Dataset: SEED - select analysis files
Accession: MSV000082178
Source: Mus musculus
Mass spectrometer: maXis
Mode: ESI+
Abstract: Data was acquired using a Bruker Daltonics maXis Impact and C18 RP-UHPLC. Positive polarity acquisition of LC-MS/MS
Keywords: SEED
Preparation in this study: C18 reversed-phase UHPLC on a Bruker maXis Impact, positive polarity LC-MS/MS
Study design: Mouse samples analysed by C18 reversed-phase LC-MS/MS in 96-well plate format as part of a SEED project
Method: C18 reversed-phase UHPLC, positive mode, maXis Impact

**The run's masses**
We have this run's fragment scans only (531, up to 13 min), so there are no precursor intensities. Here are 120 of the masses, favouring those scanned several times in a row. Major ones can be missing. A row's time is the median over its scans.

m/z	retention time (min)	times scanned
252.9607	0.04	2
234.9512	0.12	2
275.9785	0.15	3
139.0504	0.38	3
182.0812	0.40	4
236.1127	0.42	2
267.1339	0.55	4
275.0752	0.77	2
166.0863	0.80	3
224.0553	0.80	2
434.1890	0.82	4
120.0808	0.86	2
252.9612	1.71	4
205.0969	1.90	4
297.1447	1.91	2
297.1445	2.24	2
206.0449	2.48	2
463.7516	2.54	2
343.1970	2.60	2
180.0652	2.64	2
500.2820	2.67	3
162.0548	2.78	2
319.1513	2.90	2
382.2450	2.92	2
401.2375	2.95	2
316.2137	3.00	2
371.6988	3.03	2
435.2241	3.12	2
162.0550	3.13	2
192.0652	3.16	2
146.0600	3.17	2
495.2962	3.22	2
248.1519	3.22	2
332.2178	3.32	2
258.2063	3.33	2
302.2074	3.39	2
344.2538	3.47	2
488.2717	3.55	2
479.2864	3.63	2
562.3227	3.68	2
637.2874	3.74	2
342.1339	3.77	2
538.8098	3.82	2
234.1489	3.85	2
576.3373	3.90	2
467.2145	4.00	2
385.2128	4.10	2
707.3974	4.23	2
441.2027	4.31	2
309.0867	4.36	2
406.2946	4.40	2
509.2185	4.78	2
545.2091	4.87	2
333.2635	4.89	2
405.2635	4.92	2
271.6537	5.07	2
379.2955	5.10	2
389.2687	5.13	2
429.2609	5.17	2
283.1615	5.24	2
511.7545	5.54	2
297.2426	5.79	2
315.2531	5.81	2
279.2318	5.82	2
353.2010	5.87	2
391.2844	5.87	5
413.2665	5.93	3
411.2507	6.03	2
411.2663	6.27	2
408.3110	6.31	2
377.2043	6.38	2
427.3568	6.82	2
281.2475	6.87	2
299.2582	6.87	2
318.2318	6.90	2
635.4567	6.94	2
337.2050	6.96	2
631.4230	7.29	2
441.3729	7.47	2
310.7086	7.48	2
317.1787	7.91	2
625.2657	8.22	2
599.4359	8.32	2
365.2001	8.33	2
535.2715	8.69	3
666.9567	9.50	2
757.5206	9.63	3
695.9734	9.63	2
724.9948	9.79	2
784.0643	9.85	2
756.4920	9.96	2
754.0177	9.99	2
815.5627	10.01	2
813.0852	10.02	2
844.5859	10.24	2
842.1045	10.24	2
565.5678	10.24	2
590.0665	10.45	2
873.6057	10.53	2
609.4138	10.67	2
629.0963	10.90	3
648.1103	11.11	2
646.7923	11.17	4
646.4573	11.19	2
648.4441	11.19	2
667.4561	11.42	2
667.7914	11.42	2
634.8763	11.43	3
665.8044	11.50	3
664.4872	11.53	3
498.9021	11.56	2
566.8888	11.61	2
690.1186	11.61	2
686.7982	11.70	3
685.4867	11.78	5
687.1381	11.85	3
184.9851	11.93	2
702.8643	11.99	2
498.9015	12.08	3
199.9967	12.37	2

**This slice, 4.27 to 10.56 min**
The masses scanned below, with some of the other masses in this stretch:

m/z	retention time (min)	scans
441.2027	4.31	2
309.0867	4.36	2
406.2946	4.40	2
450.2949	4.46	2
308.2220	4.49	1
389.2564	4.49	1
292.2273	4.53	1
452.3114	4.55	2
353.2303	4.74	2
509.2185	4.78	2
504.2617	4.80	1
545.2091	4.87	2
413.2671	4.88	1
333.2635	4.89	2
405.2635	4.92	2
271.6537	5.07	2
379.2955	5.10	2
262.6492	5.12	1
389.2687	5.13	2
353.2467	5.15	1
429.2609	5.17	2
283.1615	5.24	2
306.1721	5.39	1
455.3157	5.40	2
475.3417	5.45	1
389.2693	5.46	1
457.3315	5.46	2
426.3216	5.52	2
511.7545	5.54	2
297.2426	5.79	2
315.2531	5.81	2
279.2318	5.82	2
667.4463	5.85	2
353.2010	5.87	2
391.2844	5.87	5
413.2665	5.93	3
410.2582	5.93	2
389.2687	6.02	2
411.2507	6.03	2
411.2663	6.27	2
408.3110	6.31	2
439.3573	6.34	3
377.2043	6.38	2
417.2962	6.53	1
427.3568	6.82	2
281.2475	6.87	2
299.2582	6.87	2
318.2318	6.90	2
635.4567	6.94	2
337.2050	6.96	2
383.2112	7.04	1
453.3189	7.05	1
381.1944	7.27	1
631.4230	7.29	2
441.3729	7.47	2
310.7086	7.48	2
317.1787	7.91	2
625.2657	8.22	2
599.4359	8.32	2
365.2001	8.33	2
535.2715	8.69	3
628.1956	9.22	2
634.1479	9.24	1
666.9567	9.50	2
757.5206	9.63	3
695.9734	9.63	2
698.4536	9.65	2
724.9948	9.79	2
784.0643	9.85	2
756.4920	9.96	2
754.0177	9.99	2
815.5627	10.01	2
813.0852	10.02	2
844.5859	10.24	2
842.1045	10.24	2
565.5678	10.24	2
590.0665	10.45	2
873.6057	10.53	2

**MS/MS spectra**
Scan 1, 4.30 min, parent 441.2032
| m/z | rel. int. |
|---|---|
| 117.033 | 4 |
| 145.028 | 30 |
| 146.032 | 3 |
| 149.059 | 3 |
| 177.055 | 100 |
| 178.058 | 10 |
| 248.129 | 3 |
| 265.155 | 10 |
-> [M+H]+ of Diferuloyl putrescine (C24H28N2O6); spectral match. COc1cc(C=CC(=O)NCCCCNC(=O)C=Cc2ccc(O)c(OC)c2)ccc1O. Class: Benzenoids / Phenols.
Annotated peaks: 117.033 = C8H5O+; 145.028 = C9H5O2+; 149.059 = C9H9O2+; 177.055 = C10H9O3+ feruloyl acylium; 248.129 = C14H18NO3+ loss of C10H11NO3; 265.155 = C14H21N2O3+ loss of C10H8O3

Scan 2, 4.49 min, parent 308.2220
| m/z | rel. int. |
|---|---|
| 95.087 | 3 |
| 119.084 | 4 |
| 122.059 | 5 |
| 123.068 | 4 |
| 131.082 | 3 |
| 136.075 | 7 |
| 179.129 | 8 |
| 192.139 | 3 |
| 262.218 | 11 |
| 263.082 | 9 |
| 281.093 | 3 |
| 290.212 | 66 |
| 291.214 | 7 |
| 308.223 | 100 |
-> Ion C18H30NO3+, likely [M+H]+ of C18H29NO3; structure open. This scan alone may not settle the call. (p = 0.92).
Annotated peaks: 122.059 = C7H8NO+ loss of C11H22O2; 192.139 = C12H18NO+ loss of C6H12O2; 290.212 = C18H28NO2+ loss of H2O; 308.223 = C18H30NO3+ (precursor)
Ranked candidates for C18H29NO3 [M+H]+: CCCCCc1nc(CCCCCCCC(=O)O)ccc1O (in silico), p=0.06; 1-hydroxy-12-(5-hydroxy-6-methylpyridin-2-yl)dodecan-6-one, Cc1nc(CCCCCCC(=O)CCCCCO)ccc1O, p=0.04; other, p=0.90

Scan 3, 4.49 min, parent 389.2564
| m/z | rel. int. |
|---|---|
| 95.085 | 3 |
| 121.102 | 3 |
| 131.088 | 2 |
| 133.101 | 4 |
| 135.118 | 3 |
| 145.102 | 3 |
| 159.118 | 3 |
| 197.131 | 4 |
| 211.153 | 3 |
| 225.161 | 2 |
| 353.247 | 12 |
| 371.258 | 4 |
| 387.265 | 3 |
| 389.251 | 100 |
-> Fragments with one fitting formula: 145.102 C11H13+, 133.101 C10H13+, 121.102 C9H13+, 95.085 C7H11+. No formula scored well. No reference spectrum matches.

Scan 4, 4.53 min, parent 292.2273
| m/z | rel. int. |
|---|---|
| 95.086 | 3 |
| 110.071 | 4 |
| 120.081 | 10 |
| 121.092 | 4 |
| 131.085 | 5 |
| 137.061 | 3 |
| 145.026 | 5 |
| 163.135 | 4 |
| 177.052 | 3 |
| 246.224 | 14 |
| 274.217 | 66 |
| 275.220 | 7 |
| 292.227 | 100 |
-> Neutral losses: H2O to 274.217. Ranked ion formulas (unconfirmed): C18H30NO2+, score 0.89. If right, neutral C18H29NO2, [M+H]+. Assuming C18H30NO2+: fragment formulas: 274.217 C18H28NO+, 131.085 C10H11+, 120.081 C8H10N+, 95.086 C7H11+. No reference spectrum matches.

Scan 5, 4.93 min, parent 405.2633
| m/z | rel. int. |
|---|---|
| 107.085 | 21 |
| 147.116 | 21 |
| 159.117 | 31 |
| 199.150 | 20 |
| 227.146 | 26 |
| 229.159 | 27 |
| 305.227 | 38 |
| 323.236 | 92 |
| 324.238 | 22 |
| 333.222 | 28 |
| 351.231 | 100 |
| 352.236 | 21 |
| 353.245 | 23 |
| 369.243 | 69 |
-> Likely 3a-7,12-diketo-cholanic-acid, CC(CCC(=O)O)C1CCC2C3C(=O)CC4CC(O)CCC4(C)C3CC(=O)C12C or a close isomer (C24H36O5, [M+H]+). (p = 0.81). Class: Steroids and steroid derivatives.
Annotated peaks: 107.085 = C8H11+; 159.117 = C12H15+; 229.159 = C16H21O+ loss of C8H16O4; 305.227 = C23H29+; 333.222 = C24H29O+; 351.231 = C24H31O2+ loss of 3 H2O; 369.243 = C24H33O3+ loss of 2 H2O
Ranked candidates for C24H36O5 [M+H]+: 3a-7,12-diketo-cholanic-acid, CC(CCC(=O)O)C1CCC2C3C(=O)CC4CC(O)CCC4(C)C3CC(=O)C12C, p=0.44; CC(CCC(=O)O)C1CC(=O)C2=C3CCC4CC(O)CCC4(C)C3CC(O)C21C, p=0.05; CC12CCC(O)CC1CC(=O)C1(C)C2CC(=O)C2(C)C(CCCC(=O)O)CCC21, p=0.05; 3alpha-Hydroxy-11,12-dioxo-5beta-cholan-24-oic Acid, CC(CCC(=O)O)C1CCC2C3CCC4CC(O)CCC4(C)C3C(=O)C(=O)C12C, p=0.04; 2beta,3beta-Dihydroxy-6-oxo-5alpha-chol-7-en-24-oic acid, CC(CCC(=O)O)C1CCC2C3=CC(=O)C4CC(O)C(O)CC4(C)C3CCC21C, p=0.03; other, p=0.39

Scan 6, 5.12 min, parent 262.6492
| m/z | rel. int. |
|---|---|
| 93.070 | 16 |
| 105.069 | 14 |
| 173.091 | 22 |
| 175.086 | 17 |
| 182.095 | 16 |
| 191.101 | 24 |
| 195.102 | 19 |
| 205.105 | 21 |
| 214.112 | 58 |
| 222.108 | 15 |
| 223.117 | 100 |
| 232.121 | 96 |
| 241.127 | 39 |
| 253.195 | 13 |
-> No formula scored well. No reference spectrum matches.

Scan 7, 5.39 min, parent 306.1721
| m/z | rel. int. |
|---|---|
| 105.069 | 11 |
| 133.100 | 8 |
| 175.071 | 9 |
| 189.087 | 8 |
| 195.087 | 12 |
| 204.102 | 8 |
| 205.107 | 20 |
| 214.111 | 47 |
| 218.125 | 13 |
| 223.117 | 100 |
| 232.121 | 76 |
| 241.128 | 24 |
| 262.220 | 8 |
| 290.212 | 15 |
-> No formula scored well. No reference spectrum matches.

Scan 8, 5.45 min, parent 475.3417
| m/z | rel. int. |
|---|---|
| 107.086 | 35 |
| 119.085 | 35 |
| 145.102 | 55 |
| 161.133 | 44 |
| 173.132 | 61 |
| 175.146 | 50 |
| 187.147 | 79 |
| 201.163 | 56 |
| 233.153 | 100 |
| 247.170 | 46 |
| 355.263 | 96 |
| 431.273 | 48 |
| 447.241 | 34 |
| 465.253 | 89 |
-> Ion C29H47O5+, likely [M+H]+ of C29H46O5; structure open. (p = 0.89). Class: Prenol lipids.
Annotated peaks: 107.086 = C8H11+; 119.085 = C9H11+; 145.102 = C11H13+; 161.133 = C12H17+; 173.132 = C13H17+; 187.147 = C14H19+; 201.163 = C15H21+; 233.153 = C15H21O2+; 247.170 = C16H23O2+; 355.263 = C24H35O2+ loss of C5H12O3

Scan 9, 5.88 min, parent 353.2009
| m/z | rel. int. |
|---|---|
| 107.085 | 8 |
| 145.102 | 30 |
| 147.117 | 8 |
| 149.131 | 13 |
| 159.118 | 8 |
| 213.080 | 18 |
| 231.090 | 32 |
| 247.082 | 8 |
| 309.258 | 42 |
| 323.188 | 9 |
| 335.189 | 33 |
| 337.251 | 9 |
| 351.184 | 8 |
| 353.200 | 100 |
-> Fragments with one fitting formula: 147.117 C11H15+, 145.102 C11H13+. No formula scored well. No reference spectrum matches.

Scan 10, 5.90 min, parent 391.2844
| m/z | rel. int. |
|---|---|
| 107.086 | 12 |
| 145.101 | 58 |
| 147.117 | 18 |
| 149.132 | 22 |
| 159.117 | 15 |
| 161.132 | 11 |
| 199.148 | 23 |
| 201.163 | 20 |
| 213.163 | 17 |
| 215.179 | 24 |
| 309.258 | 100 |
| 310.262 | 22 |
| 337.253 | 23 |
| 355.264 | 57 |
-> C24H38O4, seen as [M+H]+. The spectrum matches 12-Ketolithocholic acid, C1CC2CC(O)CCC2(C)C2CC(=O)C3(C)C(C(C)CCC(=O)O)CCC3C12 (MSI level 2). Class: Lipids and lipid-like molecules / Steroids and steroid derivatives.
Annotated peaks: 107.086 = C8H11+; 145.101 = C11H13+; 147.117 = C11H15+; 149.132 = C11H17+; 159.117 = C12H15+; 161.132 = C12H17+; 199.148 = C15H19+ loss of C9H20O4; 201.163 = C15H21+ loss of C9H18O4; 213.163 = C16H21+ loss of C8H18O4; 215.179 = C16H23+ loss of C8H16O4; 309.258 = C23H33+; 337.253 = C24H33O+ loss of 3 H2O; 355.264 = C24H35O2+ loss of 2 H2O

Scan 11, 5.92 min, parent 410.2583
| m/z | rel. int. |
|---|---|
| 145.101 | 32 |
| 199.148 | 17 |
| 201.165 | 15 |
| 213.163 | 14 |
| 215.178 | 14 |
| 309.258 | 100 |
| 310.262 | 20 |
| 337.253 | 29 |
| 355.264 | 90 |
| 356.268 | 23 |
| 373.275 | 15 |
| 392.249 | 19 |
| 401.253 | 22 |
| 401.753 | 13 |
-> Neutral losses: H2O to 392.249. Fragments with one fitting formula: 145.101 C11H13+. No formula scored well. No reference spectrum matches.

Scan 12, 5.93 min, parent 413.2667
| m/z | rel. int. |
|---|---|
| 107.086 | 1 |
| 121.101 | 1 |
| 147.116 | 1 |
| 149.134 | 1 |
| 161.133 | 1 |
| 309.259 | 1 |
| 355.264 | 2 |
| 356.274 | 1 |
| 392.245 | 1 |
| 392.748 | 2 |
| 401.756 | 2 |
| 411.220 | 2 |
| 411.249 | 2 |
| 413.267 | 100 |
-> Comes out with scan 10, and the two masses fit one molecule, C24H38O4, as [M+H]+ there and [M+Na]+ here. [M+Na]+ of C24H38O4; best candidate, uncertain: 12-Ketolithocholic acid, CC(CCC(=O)O)C1CCC2C3CCC4CC(O)CCC4(C)C3CC(=O)C12C.

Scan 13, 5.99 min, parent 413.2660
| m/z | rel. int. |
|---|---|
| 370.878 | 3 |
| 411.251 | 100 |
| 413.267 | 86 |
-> Comes out with scan 10, and together they fit one molecule, C24H38O4, as [M+H]+ there and [M+Na]+ here. The ion is then C24H38NaO4+.

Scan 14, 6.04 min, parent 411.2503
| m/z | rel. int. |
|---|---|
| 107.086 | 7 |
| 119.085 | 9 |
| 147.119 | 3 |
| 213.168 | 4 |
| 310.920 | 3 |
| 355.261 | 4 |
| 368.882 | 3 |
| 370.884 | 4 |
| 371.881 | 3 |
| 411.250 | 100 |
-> Ion formula probably C24H36NaO4+. (p = 0.70).
Annotated peaks: 107.086 = C8H11+; 119.085 = C9H11+; 355.261 = C22H36NaO2+ loss of C2O2; 411.250 = C24H36NaO4+ (precursor)

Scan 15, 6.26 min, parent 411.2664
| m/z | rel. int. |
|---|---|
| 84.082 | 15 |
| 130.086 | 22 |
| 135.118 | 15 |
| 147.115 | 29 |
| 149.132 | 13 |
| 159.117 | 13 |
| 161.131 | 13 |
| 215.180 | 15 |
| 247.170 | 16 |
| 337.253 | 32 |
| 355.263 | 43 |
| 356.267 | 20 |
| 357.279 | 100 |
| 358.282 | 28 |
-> Fragments with one fitting formula: 159.117 C12H15+. No formula scored well. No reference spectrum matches.

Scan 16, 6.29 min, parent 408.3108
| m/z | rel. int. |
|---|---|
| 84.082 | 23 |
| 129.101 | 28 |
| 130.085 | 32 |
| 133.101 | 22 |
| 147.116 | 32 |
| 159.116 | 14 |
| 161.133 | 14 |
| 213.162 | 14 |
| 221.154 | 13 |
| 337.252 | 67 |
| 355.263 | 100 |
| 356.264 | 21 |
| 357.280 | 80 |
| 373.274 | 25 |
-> Ion formula C24H42NO4+; adduct and structure open. This scan alone may not settle the call.

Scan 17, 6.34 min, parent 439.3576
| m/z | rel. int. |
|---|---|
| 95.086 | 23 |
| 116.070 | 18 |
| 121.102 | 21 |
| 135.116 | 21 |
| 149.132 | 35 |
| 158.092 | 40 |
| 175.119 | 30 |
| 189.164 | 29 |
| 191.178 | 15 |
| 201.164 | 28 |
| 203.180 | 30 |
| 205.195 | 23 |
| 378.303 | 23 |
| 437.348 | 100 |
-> Ion formula C30H47O2+; adduct and structure open. (p = 0.98).
Annotated peaks: 95.086 = C7H11+; 121.102 = C9H13+; 135.116 = C10H15+; 149.132 = C11H17+; 189.164 = C14H21+; 201.164 = C15H21+; 203.180 = C15H23+; 205.195 = C15H25+

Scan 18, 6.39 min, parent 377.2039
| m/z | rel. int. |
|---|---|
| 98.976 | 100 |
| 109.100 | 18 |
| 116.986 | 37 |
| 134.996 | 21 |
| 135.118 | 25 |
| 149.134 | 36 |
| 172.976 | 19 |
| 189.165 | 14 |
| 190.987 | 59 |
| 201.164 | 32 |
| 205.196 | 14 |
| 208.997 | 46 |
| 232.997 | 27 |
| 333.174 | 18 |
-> No formula scored well. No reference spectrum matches.

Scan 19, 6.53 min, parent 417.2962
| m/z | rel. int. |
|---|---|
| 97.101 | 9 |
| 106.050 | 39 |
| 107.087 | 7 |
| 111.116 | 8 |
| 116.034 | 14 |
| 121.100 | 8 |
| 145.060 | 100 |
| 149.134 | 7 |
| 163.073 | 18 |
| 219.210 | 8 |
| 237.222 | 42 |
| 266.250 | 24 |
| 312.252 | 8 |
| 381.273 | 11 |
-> Ion C21H41N2O6+, likely [M+H]+ of C21H40N2O6; structure open. (p = 0.91). Class: Carboxylic acids and derivatives. This scan alone may not settle the call.
Annotated peaks: 97.101 = C7H13+; 106.050 = C3H8NO3+; 116.034 = C4H6NO3+; 121.100 = C9H13+; 145.060 = C5H9N2O3+; 219.210 = C16H27+ loss of C5H14N2O6; 237.222 = C16H29O+ loss of C5H12N2O5
Ranked candidates for C21H40N2O6 [M+H]+: CCCCCCCCCCCCCC(O)CC(=O)NCC(=O)NC(CO)C(=O)O (in silico), p=0.16; CC(C)CCCCCCCCCCC(O)CC(=O)NCC(=O)NC(CO)C(=O)O (in silico), p=0.04; other, p=0.80

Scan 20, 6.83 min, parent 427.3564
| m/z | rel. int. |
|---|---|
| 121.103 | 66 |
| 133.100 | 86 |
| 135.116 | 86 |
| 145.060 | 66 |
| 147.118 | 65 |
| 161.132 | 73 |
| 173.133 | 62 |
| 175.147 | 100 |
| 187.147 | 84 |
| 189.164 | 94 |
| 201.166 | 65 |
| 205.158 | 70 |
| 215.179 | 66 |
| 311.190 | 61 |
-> Ion formula C29H47O2+; adduct and structure open. This scan alone may not settle the call. (p = 0.97).
Annotated peaks: 133.100 = C10H13+; 135.116 = C10H15+; 147.118 = C11H15+; 161.132 = C12H17+; 173.133 = C13H17+; 175.147 = C13H19+; 189.164 = C14H21+; 205.158 = C14H21O+; 215.179 = C16H23+

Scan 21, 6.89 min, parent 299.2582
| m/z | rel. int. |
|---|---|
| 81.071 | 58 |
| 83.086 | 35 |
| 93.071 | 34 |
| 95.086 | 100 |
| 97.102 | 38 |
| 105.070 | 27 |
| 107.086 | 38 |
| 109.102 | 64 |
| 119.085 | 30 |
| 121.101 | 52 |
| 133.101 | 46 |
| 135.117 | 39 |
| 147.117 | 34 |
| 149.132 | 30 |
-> Tentatively the lipid FA 18:1;O (C18H34O3, [M+H]+). (p = 0.51).
Annotated peaks: 81.071 = C6H9+; 83.086 = C6H11+; 93.071 = C7H9+; 95.086 = C7H11+; 97.102 = C7H13+; 105.070 = C8H9+; 107.086 = C8H11+; 109.102 = C8H13+ loss of C10H22O3; 119.085 = C9H11+; 121.101 = C9H13+; 133.101 = C10H13+; 135.117 = C10H15+; 147.117 = C11H15+; 149.132 = C11H17+

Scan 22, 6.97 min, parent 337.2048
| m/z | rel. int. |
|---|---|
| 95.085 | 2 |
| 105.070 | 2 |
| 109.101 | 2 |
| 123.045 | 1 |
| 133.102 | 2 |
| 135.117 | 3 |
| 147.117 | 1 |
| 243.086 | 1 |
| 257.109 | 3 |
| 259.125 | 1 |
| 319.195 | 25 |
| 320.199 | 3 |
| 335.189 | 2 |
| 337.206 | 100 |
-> Neutral losses: H2O to 319.195. Fragments with one fitting formula: 147.117 C11H15+, 109.101 C8H13+, 105.070 C8H9+, 95.085 C7H11+. No formula scored well. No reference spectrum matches.

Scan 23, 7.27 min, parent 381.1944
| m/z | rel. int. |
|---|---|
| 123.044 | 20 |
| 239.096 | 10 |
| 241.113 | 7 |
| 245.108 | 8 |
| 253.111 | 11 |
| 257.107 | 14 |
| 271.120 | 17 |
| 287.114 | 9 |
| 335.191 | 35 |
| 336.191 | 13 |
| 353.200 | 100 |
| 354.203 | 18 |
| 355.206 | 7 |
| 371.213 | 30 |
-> Neutral losses: CO to 353.200. Fragments with one fitting formula: 123.044 C7H7O2+. No formula scored well. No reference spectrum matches.

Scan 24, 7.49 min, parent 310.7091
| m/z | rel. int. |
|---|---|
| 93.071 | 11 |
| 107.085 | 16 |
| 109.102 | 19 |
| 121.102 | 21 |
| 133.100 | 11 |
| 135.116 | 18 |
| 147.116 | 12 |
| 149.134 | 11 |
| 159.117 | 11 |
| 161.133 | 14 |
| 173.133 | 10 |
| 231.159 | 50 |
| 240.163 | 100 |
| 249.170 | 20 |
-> Fragments with one fitting formula: 109.102 C8H13+. No formula scored well. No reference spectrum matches.

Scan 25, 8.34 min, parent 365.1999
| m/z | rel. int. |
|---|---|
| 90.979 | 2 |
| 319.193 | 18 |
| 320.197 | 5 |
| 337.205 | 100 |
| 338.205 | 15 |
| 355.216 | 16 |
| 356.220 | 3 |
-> Neutral losses: CO to 337.205. Ranked ion formulas (unconfirmed): C20H30ClN2O2+, score 0.09. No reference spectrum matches.

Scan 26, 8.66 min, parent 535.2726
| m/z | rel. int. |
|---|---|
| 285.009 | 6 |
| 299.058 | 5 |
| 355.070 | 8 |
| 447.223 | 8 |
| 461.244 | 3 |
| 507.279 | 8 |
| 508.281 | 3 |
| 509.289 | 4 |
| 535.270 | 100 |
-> Likely siloxane background ion. This scan alone may not settle the call. (p = 0.91)

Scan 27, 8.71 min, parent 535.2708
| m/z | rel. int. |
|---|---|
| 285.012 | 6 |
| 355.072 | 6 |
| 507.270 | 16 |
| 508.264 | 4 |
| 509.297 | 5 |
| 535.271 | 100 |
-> Likely siloxane background ion. This scan alone may not settle the call. (p = 0.93)

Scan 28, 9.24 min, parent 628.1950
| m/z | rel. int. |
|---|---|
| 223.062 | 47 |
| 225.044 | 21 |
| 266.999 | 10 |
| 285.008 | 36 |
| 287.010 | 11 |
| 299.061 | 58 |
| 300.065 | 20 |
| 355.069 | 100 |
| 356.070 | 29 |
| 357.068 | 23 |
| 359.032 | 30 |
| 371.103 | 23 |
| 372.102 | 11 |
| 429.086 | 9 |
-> Likely siloxane background ion. (p = 0.95)

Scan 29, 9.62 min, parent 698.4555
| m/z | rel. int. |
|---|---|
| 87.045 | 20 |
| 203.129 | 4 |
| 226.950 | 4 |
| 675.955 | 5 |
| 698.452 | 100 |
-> Likely siloxane background ion. This scan alone may not settle the call. (p = 0.90)

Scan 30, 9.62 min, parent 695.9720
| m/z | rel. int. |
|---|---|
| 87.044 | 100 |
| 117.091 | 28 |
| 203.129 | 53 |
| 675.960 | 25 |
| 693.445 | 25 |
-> Fragments with one fitting formula: 117.091 C6H13O2+, 87.044 C4H7O2+. No formula scored well. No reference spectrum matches.

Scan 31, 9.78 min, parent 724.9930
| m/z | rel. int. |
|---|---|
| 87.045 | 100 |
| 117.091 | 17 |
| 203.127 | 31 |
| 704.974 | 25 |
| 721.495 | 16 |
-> Fragments with one fitting formula: 117.091 C6H13O2+, 87.045 C4H7O2+. No formula scored well. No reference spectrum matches.

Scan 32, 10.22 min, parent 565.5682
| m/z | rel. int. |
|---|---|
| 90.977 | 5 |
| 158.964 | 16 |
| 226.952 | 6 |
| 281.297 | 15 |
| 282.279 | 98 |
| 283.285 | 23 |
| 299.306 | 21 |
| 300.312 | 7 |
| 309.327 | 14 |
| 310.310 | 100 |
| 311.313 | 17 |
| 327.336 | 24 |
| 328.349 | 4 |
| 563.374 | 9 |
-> Likely N-[2-(hexadecanoylamino)ethyl]octadecanamide, CCCCCCCCCCCCCCCCCC(=O)NCCNC(=O)CCCCCCCCCCCCCCC or a close isomer (C36H72N2O2, [M+H]+). (p = 0.73). Class: Fatty Acyls.
Annotated peaks: 282.279 = C18H36NO+; 299.306 = C18H39N2O+; 309.327 = C20H41N2+; 310.310 = C20H40NO+; 327.336 = C20H43N2O+

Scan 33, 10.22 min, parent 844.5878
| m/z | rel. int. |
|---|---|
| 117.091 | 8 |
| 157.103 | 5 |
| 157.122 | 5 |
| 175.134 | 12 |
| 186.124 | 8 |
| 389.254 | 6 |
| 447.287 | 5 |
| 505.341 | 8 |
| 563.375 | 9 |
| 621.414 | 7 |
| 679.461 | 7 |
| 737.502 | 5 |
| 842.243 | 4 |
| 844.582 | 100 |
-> Fragments with one fitting formula: 157.122 C9H17O2+, 117.091 C6H13O2+. No formula scored well. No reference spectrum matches.

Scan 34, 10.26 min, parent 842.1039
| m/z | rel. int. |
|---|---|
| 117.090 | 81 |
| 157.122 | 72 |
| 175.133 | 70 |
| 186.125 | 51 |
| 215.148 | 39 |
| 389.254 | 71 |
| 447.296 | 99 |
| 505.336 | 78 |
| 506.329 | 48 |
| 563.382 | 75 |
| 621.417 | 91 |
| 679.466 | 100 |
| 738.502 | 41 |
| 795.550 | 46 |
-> Fragments with one fitting formula: 157.122 C9H17O2+. No formula scored well. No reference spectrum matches.

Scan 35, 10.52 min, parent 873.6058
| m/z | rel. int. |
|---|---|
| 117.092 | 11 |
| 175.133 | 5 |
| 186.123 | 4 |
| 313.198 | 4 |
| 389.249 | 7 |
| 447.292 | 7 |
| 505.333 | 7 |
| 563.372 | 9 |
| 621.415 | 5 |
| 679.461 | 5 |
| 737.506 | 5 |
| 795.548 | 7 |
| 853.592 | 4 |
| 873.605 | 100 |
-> Fragments with one fitting formula: 117.092 C6H13O2+. No formula scored well. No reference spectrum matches.

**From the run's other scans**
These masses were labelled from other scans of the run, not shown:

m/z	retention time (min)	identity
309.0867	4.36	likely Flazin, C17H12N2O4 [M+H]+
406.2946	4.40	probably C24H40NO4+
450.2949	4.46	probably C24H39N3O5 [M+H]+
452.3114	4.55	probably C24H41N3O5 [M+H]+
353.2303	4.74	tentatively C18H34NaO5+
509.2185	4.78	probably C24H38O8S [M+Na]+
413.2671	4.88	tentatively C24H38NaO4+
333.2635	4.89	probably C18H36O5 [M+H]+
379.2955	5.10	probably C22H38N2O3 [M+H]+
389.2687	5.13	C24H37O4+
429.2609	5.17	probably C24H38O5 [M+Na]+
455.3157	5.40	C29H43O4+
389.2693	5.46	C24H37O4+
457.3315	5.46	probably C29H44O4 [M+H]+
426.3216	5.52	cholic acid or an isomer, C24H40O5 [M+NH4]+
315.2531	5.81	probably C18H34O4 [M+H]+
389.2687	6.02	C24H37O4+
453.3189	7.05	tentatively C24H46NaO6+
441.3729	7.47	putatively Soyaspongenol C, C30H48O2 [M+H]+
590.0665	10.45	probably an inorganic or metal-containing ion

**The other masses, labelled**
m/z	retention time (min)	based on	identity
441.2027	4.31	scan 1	putatively Diferuloyl putrescine, C24H28N2O6 [M+H]+
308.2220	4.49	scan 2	probably C18H29NO3 [M+H]+
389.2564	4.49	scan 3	unknown
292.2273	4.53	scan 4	unknown
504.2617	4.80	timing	probably [M+NH4]+ of the molecule that gives 509.2185 (C24H38O8S)
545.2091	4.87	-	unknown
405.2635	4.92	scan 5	likely 3a-7,12-diketo-cholanic-acid or an isomer, C24H36O5 [M+H]+
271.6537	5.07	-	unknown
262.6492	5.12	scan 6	unknown
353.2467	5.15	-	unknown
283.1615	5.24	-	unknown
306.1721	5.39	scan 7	unknown
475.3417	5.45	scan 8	probably C29H46O5 [M+H]+
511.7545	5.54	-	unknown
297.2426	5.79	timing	probably [M+H-H2O]+ of the molecule that gives 315.2531 (C18H34O4)
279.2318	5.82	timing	probably [M+H-2H2O]+ of the molecule that gives 315.2531 (C18H34O4)
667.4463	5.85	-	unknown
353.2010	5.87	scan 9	unknown
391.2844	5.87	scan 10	putatively 12-Ketolithocholic acid, C24H38O4 [M+H]+
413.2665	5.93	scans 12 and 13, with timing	probably [M+Na]+ of the molecule that gives 391.2844 (putatively 12-Ketolithocholic acid)
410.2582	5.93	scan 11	unknown
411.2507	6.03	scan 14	tentatively C24H36NaO4+
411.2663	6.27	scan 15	unknown
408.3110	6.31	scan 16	probably C24H42NO4+
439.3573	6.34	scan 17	C30H47O2+
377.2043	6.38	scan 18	unknown
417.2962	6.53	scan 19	probably C21H40N2O6 [M+H]+
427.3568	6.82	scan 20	probably C29H47O2+
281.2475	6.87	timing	probably [M+H-H2O]+ of the molecule that gives 299.2582 (tentatively FA 18:1;O)
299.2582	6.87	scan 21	tentatively FA 18:1;O, C18H34O3 [M+H]+
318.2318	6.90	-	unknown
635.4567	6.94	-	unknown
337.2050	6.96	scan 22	unknown
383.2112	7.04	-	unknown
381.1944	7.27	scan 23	unknown
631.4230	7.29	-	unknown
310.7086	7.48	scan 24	unknown
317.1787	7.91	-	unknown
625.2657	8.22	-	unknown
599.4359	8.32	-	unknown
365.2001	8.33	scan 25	unknown
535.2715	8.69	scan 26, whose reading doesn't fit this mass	unknown
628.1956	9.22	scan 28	probably a siloxane background ion
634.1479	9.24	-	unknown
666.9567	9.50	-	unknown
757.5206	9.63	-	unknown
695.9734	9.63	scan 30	unknown
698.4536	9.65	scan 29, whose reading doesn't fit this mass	unknown
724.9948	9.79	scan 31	unknown
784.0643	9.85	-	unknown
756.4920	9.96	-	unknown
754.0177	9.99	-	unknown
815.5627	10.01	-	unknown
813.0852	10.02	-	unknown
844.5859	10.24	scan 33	unknown
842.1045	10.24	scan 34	unknown
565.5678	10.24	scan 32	likely N-[2-(hexadecanoylamino)ethyl]octadecanamide or an isomer, C36H72N2O2 [M+H]+, usually a lab contaminant
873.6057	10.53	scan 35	unknown

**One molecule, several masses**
- At 4.78 min, 2 masses probably come from one molecule, C24H38O8S: 509.2185 [M+Na]+ and 504.2617 [M+NH4]+.
- At 5.81 min, 3 masses probably come from one molecule, C18H34O4: 315.2531 [M+H]+, 297.2426 [M+H-H2O]+ and 279.2318 [M+H-2H2O]+.
- At 5.87 min, 2 masses probably come from one molecule, putatively 12-Ketolithocholic acid (C24H38O4): 391.2844 [M+H]+ and 413.2665 [M+Na]+.
- At 6.87 min, 2 masses probably come from one molecule, tentatively FA 18:1;O (C18H34O3): 299.2582 [M+H]+ and 281.2475 [M+H-H2O]+.